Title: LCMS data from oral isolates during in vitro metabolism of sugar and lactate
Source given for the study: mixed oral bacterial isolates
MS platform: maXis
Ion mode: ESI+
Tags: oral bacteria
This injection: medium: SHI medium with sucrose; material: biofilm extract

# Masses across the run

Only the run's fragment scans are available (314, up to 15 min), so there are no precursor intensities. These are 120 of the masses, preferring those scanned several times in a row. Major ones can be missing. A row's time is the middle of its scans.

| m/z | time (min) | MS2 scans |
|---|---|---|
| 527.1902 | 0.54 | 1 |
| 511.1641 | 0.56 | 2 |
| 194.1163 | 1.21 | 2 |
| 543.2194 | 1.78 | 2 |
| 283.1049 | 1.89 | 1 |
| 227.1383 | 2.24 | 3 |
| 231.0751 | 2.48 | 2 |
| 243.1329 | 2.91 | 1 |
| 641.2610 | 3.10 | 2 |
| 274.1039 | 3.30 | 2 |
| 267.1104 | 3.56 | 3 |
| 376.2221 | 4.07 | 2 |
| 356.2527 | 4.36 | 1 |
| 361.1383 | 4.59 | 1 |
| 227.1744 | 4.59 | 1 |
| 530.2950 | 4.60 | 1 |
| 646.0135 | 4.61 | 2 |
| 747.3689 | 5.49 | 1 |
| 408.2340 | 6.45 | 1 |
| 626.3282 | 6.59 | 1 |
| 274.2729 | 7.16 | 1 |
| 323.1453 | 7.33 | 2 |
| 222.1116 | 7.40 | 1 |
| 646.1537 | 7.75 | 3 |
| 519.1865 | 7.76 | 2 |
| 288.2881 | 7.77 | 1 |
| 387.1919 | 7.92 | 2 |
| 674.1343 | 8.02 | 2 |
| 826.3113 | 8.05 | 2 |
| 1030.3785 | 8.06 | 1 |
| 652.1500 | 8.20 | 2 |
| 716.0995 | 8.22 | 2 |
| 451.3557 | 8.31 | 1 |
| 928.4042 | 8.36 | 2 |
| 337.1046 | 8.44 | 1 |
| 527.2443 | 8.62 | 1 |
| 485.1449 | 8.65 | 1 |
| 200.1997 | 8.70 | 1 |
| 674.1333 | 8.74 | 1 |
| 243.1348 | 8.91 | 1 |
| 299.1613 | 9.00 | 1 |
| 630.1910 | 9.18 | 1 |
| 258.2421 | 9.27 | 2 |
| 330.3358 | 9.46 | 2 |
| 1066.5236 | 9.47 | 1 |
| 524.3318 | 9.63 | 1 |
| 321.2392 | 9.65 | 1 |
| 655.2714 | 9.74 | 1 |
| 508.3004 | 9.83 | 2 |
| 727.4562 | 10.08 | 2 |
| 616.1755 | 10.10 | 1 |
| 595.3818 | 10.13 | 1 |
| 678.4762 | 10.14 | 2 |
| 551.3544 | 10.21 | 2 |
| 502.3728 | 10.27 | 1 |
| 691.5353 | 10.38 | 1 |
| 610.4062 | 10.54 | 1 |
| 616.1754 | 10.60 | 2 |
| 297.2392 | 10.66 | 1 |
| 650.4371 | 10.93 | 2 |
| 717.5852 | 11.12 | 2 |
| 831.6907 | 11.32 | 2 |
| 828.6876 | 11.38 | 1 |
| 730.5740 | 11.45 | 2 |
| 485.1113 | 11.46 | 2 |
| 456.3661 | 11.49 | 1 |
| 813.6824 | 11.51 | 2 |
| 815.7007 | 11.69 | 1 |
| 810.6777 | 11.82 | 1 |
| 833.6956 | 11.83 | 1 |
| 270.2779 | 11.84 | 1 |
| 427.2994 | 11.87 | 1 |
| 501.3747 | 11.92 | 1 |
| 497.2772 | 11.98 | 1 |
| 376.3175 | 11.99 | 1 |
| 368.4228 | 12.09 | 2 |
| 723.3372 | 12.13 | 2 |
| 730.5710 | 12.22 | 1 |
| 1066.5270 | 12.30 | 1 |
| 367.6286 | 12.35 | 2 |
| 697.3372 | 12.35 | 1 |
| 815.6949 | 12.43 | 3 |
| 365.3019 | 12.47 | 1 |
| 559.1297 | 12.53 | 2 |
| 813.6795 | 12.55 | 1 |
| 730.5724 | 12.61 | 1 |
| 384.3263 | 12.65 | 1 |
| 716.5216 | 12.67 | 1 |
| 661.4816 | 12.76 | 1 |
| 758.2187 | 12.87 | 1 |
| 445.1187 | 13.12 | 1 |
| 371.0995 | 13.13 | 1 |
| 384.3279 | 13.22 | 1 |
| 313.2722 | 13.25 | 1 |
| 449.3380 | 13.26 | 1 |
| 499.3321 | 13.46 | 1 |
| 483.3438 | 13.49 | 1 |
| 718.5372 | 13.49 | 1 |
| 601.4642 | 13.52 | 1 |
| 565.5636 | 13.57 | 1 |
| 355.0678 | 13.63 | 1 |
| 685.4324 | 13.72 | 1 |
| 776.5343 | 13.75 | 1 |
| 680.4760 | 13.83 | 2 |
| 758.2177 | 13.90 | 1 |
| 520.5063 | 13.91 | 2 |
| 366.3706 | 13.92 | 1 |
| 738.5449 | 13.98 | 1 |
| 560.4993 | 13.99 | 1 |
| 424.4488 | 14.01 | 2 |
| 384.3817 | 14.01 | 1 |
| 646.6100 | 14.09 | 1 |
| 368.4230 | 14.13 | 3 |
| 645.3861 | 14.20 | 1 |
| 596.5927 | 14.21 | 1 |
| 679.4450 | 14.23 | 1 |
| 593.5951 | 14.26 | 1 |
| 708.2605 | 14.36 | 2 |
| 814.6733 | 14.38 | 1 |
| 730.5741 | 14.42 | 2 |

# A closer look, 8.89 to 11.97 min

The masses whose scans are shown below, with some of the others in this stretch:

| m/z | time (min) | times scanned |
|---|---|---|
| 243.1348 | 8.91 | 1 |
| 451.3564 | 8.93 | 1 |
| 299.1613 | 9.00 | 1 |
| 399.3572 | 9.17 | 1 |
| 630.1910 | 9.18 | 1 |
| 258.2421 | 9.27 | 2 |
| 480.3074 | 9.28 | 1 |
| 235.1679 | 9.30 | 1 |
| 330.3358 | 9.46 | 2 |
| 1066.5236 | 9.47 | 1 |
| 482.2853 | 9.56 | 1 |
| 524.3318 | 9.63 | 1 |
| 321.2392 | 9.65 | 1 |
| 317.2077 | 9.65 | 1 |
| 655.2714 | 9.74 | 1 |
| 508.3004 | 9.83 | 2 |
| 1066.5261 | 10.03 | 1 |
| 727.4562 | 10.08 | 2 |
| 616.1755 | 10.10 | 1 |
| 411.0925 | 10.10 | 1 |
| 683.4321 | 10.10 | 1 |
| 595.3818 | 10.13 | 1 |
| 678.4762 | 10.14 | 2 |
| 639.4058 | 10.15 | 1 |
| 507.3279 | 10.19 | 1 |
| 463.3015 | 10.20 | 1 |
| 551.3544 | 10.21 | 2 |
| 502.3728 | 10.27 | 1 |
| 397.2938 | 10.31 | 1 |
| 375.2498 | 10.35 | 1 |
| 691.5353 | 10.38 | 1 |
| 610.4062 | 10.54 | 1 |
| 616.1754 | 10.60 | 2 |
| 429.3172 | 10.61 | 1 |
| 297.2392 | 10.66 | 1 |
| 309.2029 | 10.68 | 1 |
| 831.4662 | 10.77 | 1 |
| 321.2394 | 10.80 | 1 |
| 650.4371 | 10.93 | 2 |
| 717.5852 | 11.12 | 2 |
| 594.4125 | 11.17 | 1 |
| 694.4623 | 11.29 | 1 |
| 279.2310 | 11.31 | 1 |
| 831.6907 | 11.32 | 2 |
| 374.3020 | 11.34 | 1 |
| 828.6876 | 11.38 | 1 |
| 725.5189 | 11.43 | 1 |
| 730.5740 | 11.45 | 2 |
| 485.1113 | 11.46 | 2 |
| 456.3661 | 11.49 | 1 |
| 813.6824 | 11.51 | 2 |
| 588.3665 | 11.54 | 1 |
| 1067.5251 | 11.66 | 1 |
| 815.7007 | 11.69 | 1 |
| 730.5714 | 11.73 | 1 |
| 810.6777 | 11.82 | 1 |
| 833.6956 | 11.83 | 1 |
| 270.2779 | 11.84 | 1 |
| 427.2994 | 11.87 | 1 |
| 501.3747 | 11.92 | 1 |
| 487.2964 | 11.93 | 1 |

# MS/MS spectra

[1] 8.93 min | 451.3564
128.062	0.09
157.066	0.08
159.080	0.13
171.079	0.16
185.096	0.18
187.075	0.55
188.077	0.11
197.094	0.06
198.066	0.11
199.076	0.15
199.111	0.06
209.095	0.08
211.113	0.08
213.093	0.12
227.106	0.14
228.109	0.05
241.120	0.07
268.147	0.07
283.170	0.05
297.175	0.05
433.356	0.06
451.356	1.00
Formula candidates: C31H47O2+ 0.41. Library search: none.

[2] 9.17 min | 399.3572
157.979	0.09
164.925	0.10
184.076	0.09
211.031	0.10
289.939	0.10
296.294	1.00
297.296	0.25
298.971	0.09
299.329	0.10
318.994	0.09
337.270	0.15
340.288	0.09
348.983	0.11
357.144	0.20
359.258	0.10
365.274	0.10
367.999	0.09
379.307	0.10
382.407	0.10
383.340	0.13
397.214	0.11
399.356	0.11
Tentative composition C23H47N2O3+.

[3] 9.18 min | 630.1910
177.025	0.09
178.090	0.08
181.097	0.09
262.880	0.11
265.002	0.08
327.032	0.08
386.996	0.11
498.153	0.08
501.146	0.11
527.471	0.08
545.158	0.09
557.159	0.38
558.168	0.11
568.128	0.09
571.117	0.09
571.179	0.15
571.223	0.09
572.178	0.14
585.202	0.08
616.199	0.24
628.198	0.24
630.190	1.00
Precursor loses C3H9N to 571.117, C5H7NO3 to 501.146. No formula scored well. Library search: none.

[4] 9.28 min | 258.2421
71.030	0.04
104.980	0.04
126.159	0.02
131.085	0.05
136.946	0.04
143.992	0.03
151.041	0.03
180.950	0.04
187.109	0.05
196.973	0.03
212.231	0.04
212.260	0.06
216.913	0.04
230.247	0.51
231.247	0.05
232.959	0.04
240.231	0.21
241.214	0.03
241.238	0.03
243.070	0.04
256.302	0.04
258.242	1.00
Tentative composition C15H32NO2+.
Peak formulas, by exact mass: 258.242 = C15H32NO2+ (precursor); 241.214 = C15H29O2+; 240.231 = C15H30NO+; 230.247 = C14H32NO+

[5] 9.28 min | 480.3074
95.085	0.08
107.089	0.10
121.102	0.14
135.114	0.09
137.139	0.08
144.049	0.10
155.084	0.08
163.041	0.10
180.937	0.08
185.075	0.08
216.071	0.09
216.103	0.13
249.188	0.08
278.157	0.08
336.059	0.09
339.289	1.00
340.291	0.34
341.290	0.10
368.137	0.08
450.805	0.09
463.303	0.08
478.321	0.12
Probably LPE 18:1, C23H46NO7P, as [M+H]+.
Peak formulas, by exact mass: 339.289 = C21H39O3+; 216.103 = C13H14NO2+; 121.102 = C9H13+; 95.085 = C7H11+

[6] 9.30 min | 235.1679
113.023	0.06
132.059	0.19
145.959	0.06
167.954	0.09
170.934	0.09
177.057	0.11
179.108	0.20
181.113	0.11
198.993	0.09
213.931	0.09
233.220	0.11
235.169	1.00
Tentative composition C15H23O2+. This scan alone may not settle the call.

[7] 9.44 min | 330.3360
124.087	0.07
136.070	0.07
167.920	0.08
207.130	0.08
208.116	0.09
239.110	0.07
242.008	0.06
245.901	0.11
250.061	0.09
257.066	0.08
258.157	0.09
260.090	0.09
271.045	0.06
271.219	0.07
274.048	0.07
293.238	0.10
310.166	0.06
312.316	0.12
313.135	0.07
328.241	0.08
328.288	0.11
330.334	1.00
Tentative composition C20H44NO2+. This scan alone may not settle the call.

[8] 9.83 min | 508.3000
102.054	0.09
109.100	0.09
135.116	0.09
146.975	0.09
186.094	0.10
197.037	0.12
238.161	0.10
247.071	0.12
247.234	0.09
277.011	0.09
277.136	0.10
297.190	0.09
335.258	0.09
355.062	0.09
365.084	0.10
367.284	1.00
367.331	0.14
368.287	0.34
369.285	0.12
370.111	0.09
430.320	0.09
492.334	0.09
Tentatively the lipid PE 19:1 (C24H46NO8P, [M+H]+). This scan alone may not settle the call.
Peak formulas, by exact mass: 367.284 = C22H39O4+; 335.258 = C21H35O3+; 247.071 = C10H16O5P+; 238.161 = C17H20N+; 135.116 = C10H15+; 109.100 = C8H13+; 102.054 = C4H8NO2+

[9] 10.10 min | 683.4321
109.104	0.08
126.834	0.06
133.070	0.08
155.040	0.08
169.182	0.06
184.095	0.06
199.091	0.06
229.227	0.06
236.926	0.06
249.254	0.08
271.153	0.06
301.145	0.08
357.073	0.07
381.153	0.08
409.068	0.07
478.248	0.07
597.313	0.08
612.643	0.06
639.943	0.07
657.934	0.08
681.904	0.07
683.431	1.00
Tentative composition C35H64NaO11+. Another ion of the same compound would help confirm this.

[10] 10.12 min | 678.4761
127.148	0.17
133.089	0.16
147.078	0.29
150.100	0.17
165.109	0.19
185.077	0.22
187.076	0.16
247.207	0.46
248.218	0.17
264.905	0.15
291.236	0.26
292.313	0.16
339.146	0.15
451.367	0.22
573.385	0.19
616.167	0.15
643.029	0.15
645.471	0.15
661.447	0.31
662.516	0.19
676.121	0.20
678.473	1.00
Tentative composition C35H68NO11+. This scan alone may not settle the call.

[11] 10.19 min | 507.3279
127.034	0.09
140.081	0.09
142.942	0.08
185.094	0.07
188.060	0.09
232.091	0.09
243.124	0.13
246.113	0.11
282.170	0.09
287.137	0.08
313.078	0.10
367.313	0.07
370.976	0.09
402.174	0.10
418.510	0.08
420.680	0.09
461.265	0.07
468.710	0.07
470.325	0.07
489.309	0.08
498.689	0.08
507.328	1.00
Tentative composition C29H47O7+. This scan alone may not settle the call.

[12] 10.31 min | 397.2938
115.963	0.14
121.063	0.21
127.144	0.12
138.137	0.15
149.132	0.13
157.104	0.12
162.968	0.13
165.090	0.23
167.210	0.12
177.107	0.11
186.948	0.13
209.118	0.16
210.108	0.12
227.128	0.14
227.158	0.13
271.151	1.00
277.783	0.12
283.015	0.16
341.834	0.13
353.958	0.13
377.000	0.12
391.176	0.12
Formula candidates: C23H41O5+ 0.12. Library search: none.

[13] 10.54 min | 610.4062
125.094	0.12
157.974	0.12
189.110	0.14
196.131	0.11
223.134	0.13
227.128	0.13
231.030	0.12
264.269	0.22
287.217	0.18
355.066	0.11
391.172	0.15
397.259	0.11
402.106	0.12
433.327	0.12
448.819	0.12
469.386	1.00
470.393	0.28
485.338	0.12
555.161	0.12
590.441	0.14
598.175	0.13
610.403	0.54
Precursor loses C2H8NO4P to 469.386. No formula scored well. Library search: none.

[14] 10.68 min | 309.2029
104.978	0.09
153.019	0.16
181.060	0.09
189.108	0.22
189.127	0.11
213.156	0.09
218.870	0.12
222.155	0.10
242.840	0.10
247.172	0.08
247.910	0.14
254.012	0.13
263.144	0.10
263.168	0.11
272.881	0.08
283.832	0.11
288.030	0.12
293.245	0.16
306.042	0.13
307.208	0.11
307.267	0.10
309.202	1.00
Tentative composition C16H30NaO4+. This scan alone may not settle the call. Some main peaks are unassigned, so the spectrum may be mixed.

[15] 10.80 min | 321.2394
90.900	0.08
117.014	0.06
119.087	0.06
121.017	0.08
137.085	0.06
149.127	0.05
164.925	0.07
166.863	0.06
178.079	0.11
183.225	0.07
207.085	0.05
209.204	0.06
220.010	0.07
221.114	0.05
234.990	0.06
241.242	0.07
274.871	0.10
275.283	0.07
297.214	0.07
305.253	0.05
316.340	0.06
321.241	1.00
Tentative composition C18H34NaO3+. Another ion of the same compound would help confirm this.

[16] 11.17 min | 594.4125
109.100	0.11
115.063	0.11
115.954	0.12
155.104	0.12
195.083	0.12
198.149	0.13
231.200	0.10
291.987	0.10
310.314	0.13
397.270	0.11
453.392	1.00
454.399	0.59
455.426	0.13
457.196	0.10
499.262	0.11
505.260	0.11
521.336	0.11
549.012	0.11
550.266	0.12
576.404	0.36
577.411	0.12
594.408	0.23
Level 3: PE 25:0 | C30H60NO8P | [M+H]+.
Peak formulas, by exact mass: 594.408 = C30H61NO8P+ (precursor); 576.404 = C30H59NO7P+; 453.392 = C28H53O4+; 397.270 = C19H42O6P+; 198.149 = C11H20NO2+; 109.100 = C8H13+

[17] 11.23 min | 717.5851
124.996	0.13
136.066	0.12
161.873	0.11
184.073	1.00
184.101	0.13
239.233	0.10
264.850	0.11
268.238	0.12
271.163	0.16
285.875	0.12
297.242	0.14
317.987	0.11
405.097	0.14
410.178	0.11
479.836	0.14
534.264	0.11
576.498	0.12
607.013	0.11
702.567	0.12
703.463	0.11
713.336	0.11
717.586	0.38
Tentatively the lipid SM 35:1;O2 (C40H81N2O6P, [M+H]+). This scan alone may not settle the call.
Peak formulas, by exact mass: 717.586 = C40H82N2O6P+ (precursor); 184.073 = C5H15NO4P+; 124.996 = C4HN2O3+

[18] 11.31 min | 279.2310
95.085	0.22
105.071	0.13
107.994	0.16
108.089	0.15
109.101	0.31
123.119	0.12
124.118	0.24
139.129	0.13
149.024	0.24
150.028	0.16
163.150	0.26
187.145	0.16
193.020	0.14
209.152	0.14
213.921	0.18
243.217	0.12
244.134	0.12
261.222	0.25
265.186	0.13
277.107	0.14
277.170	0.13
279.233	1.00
Tentative composition C18H31O2+. This scan alone may not settle the call. Some main peaks are unassigned, so the spectrum may be mixed.

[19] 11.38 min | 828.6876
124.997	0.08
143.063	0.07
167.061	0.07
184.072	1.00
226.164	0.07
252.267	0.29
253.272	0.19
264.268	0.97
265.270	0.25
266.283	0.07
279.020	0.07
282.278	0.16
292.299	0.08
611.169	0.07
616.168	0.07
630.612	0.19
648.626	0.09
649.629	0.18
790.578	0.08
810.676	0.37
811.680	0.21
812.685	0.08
ether phosphatidylcholine; PC O-40:2; C48H94NO7P; [M+H]+.
Peak formulas, by exact mass: 810.676 = C48H93NO6P+; 649.629 = C46H81O+; 292.299 = C20H38N+; 282.278 = C18H36NO+; 266.283 = C18H36N+; 264.268 = C18H34N+; 252.267 = C17H34N+; 184.072 = C5H15NO4P+

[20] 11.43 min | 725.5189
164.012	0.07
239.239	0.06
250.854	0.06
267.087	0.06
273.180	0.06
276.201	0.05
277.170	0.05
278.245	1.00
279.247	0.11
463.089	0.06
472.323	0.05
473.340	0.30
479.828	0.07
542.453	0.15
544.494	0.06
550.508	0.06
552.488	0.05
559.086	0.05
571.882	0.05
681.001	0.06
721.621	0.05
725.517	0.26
Tentatively the lipid SM 33:2;O3 (C38H75N2O7P, [M+Na]+). Another ion of the same compound would help confirm this.
Peak formulas, by exact mass: 725.517 = C38H75N2NaO7P+ (precursor); 239.239 = C16H31O+

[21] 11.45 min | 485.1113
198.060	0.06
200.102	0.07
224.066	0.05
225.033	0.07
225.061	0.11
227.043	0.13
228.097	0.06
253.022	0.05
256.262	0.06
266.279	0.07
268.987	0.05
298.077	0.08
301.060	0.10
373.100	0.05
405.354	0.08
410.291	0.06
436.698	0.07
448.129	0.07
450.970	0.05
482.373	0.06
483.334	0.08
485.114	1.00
Tentative composition C23H21F3N2NaO3S+. Another ion of the same compound would help confirm this.

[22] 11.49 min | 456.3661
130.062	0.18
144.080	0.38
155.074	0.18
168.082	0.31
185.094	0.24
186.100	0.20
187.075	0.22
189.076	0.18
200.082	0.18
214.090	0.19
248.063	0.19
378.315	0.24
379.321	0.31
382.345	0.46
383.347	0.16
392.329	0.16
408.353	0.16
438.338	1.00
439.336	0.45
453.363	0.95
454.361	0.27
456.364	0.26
Precursor loses NH3 to 439.336, C6H6 to 378.315. No formula scored well. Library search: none.

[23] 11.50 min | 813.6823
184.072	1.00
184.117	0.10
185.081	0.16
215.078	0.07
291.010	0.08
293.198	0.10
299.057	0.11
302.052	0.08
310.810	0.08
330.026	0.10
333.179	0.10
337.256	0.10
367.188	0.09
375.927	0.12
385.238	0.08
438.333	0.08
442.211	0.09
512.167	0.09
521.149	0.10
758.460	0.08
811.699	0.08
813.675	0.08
Tentatively the lipid SM 42:2;O2 (C47H93N2O6P, [M+H]+). This scan alone may not settle the call.
Peak formulas, by exact mass: 813.675 = C47H94N2O6P+ (precursor); 184.072 = C5H15NO4P+

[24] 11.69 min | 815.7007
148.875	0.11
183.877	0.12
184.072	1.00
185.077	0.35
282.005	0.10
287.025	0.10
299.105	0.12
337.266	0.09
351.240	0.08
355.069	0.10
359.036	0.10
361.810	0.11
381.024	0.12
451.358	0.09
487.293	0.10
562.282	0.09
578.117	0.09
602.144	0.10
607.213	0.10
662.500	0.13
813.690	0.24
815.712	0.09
Level 3: SM 42:1;O2 | C47H95N2O6P | [M+H]+. Sum composition; the individual chains are not resolved.
Peak formulas, by exact mass: 451.358 = C24H52O5P+; 184.072 = C5H15NO4P+

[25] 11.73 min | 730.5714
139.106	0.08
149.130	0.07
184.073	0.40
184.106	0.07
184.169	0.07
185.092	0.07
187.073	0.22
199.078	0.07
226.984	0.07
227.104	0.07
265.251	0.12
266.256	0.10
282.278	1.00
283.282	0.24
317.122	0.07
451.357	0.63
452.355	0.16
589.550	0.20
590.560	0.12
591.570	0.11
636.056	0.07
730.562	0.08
Tentative composition C41H81NO7P+. This scan alone may not settle the call.
Peak formulas, by exact mass: 591.570 = C39H75O3+; 590.560 = C35H77NO3P+; 282.278 = C18H36NO+; 265.251 = C18H33O+; 185.092 = C6H18O4P+; 184.169 = C11H22NO+; 149.130 = C11H17+

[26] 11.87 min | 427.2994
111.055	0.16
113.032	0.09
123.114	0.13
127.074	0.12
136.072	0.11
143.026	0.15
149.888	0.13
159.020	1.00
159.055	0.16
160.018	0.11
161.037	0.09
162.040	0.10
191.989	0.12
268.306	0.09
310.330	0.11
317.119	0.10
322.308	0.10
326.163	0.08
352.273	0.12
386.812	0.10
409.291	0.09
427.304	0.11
Formula candidates: C23H43N2O3S+ 0.10. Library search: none.

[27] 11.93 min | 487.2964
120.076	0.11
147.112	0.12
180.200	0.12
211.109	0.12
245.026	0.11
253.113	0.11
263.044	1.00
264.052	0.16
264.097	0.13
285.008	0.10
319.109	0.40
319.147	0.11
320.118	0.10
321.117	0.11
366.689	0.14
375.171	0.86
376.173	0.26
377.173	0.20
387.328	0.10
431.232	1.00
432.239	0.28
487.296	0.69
[M+H]+ of C29H43O4P; best candidate, uncertain: CC(C)(C)c1cc2c(c(C(C)(C)C)c1)OP(=O)(O)Oc1c(cc(C(C)(C)C)cc1C(C)(C)C)C2. Likely class: Organic phosphoric acids and derivatives.
Possible structures for C29H43O4P [M+H]+ (probability): CC(C)(C)c1cc2c(c(C(C)(C)C)c1)OP(=O)(O)Oc1c(cc(C(C)(C)C)cc1C(C)(C)C)C2 (0.51); COP1(=O)Oc2c(cc(C(C)(C)C)cc2C(C)(C)C)-c2cc(C(C)(C)C)cc(C(C)(C)C)c2O1 (0.03); CC(C)(C)c1cc(C(C)(C)C)c2cc1Cc1cc(c(C(C)(C)C)cc1C(C)(C)C)OP(=O)(O)O2 (0.03); something else (0.43)
Peak formulas, by exact mass: 487.296 = C29H44O4P+ (precursor); 431.232 = C25H36O4P+; 375.171 = C21H28O4P+; 319.147 = C18H24O3P+; 319.109 = C17H20O4P+; 263.044 = C13H12O4P+

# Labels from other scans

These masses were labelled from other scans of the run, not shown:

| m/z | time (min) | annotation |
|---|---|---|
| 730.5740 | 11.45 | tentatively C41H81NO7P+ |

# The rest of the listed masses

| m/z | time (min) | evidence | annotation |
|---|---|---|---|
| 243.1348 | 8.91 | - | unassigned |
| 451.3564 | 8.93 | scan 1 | unassigned |
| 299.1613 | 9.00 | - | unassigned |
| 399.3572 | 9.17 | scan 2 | tentatively C23H47N2O3+ |
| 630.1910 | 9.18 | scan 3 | unassigned |
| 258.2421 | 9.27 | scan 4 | tentatively C15H32NO2+ |
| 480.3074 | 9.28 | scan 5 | likely LPE 18:1, C23H46NO7P [M+H]+ |
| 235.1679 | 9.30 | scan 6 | tentatively C15H23O2+ |
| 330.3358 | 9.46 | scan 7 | tentatively C20H44NO2+ |
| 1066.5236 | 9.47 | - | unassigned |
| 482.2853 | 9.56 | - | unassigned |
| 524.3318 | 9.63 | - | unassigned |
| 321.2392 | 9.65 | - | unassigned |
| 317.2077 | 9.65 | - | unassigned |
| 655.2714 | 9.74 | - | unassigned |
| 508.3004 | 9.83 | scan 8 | tentatively PE 19:1, C24H46NO8P [M+H]+ |
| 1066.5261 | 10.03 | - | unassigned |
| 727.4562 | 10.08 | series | probably an ethoxylated polymer, in a series 44.026 Da apart in neutral mass |
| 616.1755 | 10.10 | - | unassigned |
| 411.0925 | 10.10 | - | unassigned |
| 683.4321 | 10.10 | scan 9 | tentatively C35H64NaO11+, in a PEG-type series, so probably a contaminant |
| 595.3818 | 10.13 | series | probably an ethoxylated polymer, in a series 44.026 Da apart in neutral mass |
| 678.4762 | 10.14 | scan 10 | tentatively C35H68NO11+ |
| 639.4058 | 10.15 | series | probably an ethoxylated polymer, in a series 44.026 Da apart in neutral mass |
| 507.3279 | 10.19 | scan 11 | tentatively C29H47O7+, in a PEG-type series, so probably a contaminant |
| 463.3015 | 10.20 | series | probably an ethoxylated polymer, in a series 44.026 Da apart in neutral mass |
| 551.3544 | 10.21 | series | probably an ethoxylated polymer, in a series 44.026 Da apart in neutral mass |
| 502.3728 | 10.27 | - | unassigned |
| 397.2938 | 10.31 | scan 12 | unassigned |
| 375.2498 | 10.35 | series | probably an ethoxylated polymer, in a series 44.026 Da apart in neutral mass |
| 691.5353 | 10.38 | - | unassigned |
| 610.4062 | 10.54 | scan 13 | unassigned |
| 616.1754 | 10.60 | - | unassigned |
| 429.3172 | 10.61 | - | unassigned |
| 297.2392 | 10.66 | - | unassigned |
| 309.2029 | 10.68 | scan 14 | tentatively C16H30NaO4+ (the spectrum may be mixed) |
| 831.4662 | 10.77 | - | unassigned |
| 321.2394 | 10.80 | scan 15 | tentatively C18H34NaO3+ |
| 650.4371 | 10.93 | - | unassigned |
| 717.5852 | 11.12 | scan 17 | tentatively SM 35:1;O2, C40H81N2O6P [M+H]+ |
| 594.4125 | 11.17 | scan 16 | PE 25:0, C30H60NO8P [M+H]+ |
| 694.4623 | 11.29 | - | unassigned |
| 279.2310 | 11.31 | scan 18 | tentatively C18H31O2+ (the spectrum may be mixed) |
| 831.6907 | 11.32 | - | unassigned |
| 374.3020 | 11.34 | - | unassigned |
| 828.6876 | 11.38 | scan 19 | PC O-40:2, C48H94NO7P [M+H]+ |
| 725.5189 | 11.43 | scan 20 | tentatively SM 33:2;O3, C38H75N2O7P [M+Na]+ |
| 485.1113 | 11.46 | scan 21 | tentatively C23H21F3N2NaO3S+ |
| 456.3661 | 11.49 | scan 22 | unassigned |
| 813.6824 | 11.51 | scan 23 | tentatively SM 42:2;O2, C47H93N2O6P [M+H]+ |
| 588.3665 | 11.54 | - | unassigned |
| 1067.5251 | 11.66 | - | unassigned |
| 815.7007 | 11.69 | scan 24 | SM 42:1;O2, C47H95N2O6P [M+H]+ |
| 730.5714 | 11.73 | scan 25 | tentatively C41H81NO7P+ |
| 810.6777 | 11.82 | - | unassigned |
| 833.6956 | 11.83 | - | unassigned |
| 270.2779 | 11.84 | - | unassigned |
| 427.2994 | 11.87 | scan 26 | unassigned |
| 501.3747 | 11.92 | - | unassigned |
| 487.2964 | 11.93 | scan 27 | tentatively CC(C)(C)c1cc2c(c(C(C)(C)C)c1)OP(=O)(O)Oc1c(cc(C(C)(C)C)cc1C(C)(C)C)C2, C29H43O4P [M+H]+, usually a lab contaminant |